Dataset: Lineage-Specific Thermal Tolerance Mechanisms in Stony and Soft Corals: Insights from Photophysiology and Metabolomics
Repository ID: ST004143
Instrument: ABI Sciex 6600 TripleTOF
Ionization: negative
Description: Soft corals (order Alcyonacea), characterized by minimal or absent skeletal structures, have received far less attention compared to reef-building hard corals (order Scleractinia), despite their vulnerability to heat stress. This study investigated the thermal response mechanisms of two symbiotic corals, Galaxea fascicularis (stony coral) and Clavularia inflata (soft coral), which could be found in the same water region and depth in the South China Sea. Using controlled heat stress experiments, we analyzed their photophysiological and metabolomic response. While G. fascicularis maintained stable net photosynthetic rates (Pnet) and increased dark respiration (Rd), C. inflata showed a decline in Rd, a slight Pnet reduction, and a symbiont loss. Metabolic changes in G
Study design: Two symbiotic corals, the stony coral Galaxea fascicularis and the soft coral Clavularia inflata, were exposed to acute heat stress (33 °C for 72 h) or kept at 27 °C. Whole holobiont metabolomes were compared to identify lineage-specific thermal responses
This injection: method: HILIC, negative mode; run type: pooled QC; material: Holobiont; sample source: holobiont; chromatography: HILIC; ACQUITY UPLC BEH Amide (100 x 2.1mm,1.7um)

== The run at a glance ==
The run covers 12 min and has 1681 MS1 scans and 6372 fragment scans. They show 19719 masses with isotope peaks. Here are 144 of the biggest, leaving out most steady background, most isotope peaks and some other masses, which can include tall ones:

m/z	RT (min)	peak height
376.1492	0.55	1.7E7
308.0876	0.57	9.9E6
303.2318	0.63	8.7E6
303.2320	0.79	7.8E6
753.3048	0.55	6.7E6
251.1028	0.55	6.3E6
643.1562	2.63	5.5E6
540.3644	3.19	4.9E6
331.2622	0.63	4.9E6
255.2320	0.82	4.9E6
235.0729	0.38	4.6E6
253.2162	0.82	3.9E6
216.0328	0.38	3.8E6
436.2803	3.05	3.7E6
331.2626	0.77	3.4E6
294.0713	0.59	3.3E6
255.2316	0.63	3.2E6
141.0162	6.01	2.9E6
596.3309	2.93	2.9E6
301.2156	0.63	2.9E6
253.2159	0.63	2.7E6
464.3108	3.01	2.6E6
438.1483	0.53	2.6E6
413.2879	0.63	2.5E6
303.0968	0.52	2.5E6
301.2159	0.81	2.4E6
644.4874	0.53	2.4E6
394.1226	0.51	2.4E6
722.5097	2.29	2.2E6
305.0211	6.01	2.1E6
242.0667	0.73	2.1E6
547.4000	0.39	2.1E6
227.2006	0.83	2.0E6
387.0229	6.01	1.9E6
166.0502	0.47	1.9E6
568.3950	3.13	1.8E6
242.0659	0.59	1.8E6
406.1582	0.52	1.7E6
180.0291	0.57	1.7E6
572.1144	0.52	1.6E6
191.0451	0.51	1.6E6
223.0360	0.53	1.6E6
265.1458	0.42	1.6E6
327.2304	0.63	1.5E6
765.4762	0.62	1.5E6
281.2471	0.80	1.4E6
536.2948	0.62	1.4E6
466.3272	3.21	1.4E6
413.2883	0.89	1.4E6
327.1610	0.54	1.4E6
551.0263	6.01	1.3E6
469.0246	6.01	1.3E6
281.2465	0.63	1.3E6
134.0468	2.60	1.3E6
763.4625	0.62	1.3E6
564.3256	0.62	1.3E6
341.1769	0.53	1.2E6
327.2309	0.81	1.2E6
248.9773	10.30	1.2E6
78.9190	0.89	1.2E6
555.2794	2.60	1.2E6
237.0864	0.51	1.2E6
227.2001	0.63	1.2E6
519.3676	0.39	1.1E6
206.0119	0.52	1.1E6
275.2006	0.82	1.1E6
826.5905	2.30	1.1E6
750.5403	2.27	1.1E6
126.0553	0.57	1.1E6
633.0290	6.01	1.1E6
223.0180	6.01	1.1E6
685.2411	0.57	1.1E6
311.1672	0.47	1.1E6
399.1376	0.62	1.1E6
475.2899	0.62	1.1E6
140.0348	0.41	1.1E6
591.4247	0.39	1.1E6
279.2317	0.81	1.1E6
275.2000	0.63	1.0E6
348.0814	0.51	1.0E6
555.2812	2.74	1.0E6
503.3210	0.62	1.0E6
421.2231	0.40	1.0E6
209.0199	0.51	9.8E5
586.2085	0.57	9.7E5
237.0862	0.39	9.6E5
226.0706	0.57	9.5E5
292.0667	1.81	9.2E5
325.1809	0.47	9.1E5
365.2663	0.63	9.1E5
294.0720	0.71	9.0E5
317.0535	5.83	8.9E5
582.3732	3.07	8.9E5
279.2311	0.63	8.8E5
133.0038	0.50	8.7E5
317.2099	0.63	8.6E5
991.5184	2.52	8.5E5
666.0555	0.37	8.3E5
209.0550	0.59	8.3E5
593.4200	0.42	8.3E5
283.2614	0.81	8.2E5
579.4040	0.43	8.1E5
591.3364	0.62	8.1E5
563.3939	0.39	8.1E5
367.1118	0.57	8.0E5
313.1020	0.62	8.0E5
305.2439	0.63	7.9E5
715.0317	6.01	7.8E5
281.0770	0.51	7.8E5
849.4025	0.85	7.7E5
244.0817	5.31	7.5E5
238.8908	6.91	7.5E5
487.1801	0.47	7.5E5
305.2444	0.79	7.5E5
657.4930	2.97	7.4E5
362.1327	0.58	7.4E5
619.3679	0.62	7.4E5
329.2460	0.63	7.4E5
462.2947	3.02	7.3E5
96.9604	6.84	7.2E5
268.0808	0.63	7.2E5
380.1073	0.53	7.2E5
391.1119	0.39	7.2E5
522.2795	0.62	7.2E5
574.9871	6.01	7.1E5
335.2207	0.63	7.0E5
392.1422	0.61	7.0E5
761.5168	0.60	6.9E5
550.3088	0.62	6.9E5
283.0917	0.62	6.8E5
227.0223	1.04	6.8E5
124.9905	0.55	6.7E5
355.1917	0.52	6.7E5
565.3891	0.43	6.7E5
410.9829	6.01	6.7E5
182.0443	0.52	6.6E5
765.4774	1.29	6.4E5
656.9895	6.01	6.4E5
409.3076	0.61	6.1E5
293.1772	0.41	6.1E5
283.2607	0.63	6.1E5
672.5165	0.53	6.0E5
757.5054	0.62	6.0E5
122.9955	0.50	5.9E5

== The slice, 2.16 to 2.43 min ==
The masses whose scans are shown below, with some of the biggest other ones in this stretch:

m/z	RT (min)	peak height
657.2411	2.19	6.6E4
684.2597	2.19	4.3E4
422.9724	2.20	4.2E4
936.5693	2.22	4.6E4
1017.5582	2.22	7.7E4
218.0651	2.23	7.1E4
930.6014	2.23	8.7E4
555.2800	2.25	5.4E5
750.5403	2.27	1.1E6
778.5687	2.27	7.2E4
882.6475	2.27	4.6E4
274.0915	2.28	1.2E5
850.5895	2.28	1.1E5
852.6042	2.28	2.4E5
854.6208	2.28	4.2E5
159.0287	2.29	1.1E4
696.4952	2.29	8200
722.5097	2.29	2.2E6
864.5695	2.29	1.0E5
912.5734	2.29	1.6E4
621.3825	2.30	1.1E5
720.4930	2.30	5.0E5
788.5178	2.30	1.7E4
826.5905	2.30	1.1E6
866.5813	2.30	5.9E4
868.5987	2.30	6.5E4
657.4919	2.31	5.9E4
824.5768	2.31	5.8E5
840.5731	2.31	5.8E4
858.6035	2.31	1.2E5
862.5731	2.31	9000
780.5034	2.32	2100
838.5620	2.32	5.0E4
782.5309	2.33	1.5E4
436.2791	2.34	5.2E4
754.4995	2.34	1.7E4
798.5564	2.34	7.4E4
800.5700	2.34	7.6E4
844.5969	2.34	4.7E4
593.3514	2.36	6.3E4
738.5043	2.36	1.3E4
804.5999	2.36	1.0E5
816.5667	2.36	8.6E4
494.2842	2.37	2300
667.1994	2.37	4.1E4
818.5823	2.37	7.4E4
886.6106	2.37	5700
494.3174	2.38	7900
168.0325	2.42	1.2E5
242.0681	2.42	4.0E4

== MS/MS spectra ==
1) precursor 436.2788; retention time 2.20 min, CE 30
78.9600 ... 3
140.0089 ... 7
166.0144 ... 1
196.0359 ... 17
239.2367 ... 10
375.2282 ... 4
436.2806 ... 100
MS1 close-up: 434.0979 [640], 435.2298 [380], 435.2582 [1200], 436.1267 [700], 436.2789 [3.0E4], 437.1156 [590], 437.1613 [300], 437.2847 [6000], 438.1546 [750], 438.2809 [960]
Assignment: The ion is C21H43NO6P-. Estimated probability 1.00.
Annotated peaks:
  78.9600 = O3P-
  196.0359 = C5H11NO5P-
  239.2367 = C16H31O-
  375.2282 = C19H36O5P- loss of C2H7NO
  436.2806 = C21H43NO6P- precursor

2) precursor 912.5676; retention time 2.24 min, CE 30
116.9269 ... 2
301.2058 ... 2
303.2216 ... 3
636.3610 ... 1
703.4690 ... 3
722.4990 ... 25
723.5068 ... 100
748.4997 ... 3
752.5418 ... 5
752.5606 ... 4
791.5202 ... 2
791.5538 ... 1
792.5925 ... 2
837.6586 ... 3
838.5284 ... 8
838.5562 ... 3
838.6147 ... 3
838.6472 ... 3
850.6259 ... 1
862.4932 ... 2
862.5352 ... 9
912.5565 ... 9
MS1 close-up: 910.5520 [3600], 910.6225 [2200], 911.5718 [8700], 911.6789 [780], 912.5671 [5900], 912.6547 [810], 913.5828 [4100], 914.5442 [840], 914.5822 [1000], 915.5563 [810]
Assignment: Tentative composition C50H84NNaO10P-. This ion alone may not settle the call. Estimated probability 0.72.

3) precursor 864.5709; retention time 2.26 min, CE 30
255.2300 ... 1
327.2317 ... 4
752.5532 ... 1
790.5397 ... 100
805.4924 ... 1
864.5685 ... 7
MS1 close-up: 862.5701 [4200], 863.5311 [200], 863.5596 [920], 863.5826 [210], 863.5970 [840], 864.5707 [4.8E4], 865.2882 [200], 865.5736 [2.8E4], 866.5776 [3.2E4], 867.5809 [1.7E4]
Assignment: The ion is C48H83NO10P-. Estimated probability 0.97. Likely class: Glycerophospholipids.

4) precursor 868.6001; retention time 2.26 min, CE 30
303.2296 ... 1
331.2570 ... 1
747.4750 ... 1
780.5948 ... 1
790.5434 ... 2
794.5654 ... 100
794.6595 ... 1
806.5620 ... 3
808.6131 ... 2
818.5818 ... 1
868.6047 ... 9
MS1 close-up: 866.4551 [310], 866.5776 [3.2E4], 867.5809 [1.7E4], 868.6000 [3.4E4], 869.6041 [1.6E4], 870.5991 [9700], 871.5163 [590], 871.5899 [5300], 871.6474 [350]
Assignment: Tentative composition C48H87NO10P-. Estimated probability 0.82.
Annotated peaks:
  794.5654 = C45H81NO8P- loss of C3H6O2
  868.6047 = C48H87NO10P- precursor

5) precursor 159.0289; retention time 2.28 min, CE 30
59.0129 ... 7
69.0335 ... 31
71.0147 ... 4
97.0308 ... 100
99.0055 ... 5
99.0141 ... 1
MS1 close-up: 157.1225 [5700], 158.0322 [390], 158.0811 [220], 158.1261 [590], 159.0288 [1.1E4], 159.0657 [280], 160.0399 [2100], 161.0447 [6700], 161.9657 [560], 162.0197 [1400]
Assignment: Likely formula C6H8O5 ([M-H]-, ion C6H7O5-). Estimated probability 0.99.
Possible structures for C6H8O5 [M-H]- (probability):
  2-(3-hydroxy-5-oxooxolan-2-yl)acetic acid, O=C(O)CC1OC(=O)CC1O, p=10%
  other, p=90%
Annotated peaks:
  59.0129 = C2H3O2-
  69.0335 = C4H5O- loss of C2H2O4
  71.0147 = C3H3O2- loss of C3H4O3
  97.0308 = C5H5O2- loss of CH2O3

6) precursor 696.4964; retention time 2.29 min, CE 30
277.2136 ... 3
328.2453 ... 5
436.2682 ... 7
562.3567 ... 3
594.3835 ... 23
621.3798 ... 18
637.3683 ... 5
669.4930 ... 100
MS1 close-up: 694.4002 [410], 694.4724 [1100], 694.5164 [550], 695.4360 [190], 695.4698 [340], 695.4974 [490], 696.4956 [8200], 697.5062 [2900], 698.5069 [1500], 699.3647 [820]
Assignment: Formula candidates: C39H70NO9- 0.10. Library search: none.

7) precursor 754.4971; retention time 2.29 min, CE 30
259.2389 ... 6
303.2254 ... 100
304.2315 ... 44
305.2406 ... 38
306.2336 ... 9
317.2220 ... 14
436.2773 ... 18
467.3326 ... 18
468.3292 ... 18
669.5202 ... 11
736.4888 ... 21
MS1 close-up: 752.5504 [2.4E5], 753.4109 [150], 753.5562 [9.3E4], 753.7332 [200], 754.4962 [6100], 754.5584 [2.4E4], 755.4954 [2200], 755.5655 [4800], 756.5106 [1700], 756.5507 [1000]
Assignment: Tentative composition C41H73NO9P-. A better scan would help confirm this. Estimated probability 0.79. The spectrum may be mixed.
Annotated peaks:
  317.2220 = C17H34O3P-
  736.4888 = C41H71NO8P- loss of H2O

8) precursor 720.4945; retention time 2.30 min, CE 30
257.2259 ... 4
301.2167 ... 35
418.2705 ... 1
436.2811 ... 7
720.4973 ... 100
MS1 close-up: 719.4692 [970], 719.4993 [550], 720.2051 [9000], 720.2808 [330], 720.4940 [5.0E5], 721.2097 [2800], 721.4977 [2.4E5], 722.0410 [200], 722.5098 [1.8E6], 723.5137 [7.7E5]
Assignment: Tentatively the lipid PE O-36:6 (C41H72NO7P, [M-H]-). Estimated probability 0.52.
Annotated peaks:
  257.2259 = C19H29-
  301.2167 = C20H29O2-
  436.2811 = C21H43NO6P-
  720.4973 = C41H71NO7P- precursor

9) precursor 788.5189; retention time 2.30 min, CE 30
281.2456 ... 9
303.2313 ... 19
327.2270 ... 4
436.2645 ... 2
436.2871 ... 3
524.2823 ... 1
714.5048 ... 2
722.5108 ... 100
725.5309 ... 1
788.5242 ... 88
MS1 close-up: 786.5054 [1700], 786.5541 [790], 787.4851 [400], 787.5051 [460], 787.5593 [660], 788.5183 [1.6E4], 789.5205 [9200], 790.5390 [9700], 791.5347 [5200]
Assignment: Likely formula C45H76NO8P ([M-H]-, ion C45H75NO8P-). Estimated probability 0.71. Likely class: Glycerophospholipids. A better scan would help confirm this.
Annotated peaks:
  281.2456 = C18H33O2-
  303.2313 = C20H31O2-
  722.5108 = C41H73NO7P- loss of C4H2O
  788.5242 = C45H75NO8P- precursor

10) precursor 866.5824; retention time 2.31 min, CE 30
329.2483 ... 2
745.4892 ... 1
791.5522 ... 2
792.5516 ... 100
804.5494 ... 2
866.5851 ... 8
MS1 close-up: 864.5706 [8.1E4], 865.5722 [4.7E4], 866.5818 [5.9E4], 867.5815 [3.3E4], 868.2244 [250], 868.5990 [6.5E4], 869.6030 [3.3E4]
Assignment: Probably PC 38:6, C46H80NO8P, as [M+CH3COO]-. What was isolated is the M+2 isotope of that ion. Estimated probability 0.77.

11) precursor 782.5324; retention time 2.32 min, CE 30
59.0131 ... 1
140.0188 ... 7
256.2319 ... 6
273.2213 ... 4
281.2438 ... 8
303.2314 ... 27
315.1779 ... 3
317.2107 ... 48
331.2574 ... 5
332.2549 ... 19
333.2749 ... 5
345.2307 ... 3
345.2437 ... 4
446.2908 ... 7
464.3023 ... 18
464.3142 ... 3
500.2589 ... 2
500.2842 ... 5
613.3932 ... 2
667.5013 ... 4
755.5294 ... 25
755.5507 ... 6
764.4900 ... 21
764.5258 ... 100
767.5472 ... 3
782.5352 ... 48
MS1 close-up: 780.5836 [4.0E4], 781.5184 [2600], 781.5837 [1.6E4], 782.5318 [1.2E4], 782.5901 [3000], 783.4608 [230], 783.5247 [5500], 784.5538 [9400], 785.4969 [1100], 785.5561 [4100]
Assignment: The ion is C43H77NO9P-. Estimated probability 0.93. Likely class: Glycerophospholipids. This ion alone may not settle the call.
Annotated peaks:
  140.0188 = C2H6NO6-
  303.2314 = C20H31O2-
  317.2107 = C20H29O3-
  464.3023 = C26H42NO6-
  755.5294 = C42H76O9P- loss of HCN
  764.5258 = C43H75NO8P- loss of H2O
  782.5352 = C43H77NO9P- precursor

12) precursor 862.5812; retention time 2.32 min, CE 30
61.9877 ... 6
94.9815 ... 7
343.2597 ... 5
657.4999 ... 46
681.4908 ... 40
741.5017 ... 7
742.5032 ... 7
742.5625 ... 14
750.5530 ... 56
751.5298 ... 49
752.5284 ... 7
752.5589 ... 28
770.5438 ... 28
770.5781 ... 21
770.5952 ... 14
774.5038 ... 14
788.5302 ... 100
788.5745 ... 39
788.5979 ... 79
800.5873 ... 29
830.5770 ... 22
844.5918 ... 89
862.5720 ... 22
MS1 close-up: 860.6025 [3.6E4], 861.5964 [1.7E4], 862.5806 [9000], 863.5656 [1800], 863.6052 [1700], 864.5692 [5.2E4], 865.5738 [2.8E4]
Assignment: Tentative composition C46H86ClNO9P-. This ion alone may not settle the call.

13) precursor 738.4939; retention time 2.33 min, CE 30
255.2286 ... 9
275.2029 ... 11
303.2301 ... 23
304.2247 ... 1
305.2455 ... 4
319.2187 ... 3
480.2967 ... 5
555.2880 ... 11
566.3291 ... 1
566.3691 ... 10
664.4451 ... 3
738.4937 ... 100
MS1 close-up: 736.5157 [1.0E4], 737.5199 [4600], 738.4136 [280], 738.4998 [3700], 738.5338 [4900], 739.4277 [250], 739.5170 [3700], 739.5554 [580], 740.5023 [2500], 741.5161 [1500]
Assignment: Tentatively the lipid PE 36:5 (C41H72NO8P, [M-H]-). What was isolated is the M+2 isotope of that ion. Estimated probability 0.55. The spectrum may be mixed.

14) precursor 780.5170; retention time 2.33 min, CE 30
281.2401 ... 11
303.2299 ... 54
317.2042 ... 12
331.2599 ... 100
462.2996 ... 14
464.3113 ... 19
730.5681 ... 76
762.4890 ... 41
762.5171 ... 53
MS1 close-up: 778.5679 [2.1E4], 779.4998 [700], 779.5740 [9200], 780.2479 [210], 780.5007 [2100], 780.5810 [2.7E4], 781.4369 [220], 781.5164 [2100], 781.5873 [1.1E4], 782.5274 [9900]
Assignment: Tentatively the lipid PS O-37:5 (C43H76NO9P, [M-H]-). Estimated probability 0.63.
Annotated peaks:
  303.2299 = C20H31O2-
  331.2599 = C22H35O2-
  462.2996 = C23H45NO6P-
  464.3113 = C23H47NO6P-

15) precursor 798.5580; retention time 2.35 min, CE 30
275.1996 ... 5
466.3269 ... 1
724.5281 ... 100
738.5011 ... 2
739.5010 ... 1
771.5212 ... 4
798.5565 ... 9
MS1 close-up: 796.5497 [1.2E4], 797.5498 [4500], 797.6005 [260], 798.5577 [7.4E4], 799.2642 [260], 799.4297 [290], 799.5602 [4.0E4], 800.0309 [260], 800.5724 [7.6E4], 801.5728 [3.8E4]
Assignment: The ion is C44H81NO9P-. Estimated probability 0.97.
Annotated peaks:
  275.1996 = C18H27O2-
  798.5565 = C44H81NO9P- precursor

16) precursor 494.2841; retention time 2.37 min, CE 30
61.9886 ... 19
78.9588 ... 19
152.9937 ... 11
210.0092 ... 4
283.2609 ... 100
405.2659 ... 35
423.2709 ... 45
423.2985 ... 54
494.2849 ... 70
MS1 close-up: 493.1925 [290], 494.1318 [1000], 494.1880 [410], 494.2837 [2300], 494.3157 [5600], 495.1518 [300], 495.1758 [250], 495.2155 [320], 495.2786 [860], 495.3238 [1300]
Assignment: Formula candidates: C23H45NO8P- 0.23. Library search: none. The spectrum may be mixed.

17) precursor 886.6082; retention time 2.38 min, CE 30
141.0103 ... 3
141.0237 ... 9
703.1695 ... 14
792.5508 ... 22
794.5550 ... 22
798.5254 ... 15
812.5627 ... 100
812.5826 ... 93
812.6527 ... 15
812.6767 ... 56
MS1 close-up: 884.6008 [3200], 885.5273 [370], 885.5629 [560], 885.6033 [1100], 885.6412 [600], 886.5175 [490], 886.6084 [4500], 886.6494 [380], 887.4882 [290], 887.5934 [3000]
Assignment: Tentative composition C48H89NO11P-. This ion alone may not settle the call.

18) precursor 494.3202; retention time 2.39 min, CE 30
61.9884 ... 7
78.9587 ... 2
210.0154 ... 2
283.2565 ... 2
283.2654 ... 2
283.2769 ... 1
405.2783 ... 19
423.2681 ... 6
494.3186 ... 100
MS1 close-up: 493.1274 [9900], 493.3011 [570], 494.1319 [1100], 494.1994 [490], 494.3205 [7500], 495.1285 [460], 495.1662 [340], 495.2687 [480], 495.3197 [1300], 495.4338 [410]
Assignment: Formula candidates: C24H49NO7P- 0.55. Under C24H49NO7P-: peaks explained: 423.2681 C24H40O4P-, 405.2783 C21H42O5P-, 283.2654 C18H35O2-, 210.0154 C5H9NO6P-, 78.9587 O3P-. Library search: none.

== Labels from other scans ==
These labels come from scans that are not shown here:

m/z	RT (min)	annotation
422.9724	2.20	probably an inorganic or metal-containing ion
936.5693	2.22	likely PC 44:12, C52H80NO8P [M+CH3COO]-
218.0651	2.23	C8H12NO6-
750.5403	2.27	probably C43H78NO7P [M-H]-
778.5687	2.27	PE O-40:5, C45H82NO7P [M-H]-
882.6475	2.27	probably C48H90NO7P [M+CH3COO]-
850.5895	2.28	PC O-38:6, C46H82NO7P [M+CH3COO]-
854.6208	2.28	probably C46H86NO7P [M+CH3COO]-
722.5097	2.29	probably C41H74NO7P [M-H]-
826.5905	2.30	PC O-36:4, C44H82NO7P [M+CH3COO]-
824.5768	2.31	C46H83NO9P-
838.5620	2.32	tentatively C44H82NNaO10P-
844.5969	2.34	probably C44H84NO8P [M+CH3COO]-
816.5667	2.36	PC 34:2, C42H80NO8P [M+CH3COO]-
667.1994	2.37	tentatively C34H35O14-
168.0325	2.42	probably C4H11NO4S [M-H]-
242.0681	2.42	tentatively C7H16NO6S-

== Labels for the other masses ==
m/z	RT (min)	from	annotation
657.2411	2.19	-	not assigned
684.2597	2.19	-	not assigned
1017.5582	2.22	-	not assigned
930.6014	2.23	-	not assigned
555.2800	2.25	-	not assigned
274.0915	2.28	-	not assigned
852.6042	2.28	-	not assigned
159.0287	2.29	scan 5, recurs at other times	probably C6H8O5 [M-H]- (perhaps background, or a peak's tail)
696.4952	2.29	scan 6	not assigned
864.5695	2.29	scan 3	C48H83NO10P-
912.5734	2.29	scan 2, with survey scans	probably an isotope peak of 911.5686, and not the ion that its scan alone suggests
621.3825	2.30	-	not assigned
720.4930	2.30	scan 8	tentatively PE O-36:6, C41H72NO7P [M-H]-
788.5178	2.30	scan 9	probably C45H76NO8P [M-H]-
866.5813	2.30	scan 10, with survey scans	probably an isotope peak of 864.5695
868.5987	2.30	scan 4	tentatively C48H87NO10P-
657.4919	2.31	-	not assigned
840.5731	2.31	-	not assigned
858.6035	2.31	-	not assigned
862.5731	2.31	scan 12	tentatively C46H86ClNO9P-
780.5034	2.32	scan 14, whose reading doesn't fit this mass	not assigned
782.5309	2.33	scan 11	probably C43H77NO9P-
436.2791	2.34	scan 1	C21H43NO6P-
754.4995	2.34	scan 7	tentatively C41H73NO9P- (the spectrum may be mixed)
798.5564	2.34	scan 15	C44H81NO9P-
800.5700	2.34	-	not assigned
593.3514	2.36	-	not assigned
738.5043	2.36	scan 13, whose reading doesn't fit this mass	not assigned
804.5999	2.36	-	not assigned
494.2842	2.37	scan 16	not assigned
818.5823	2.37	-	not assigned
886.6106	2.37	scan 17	tentatively C48H89NO11P-
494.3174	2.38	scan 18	not assigned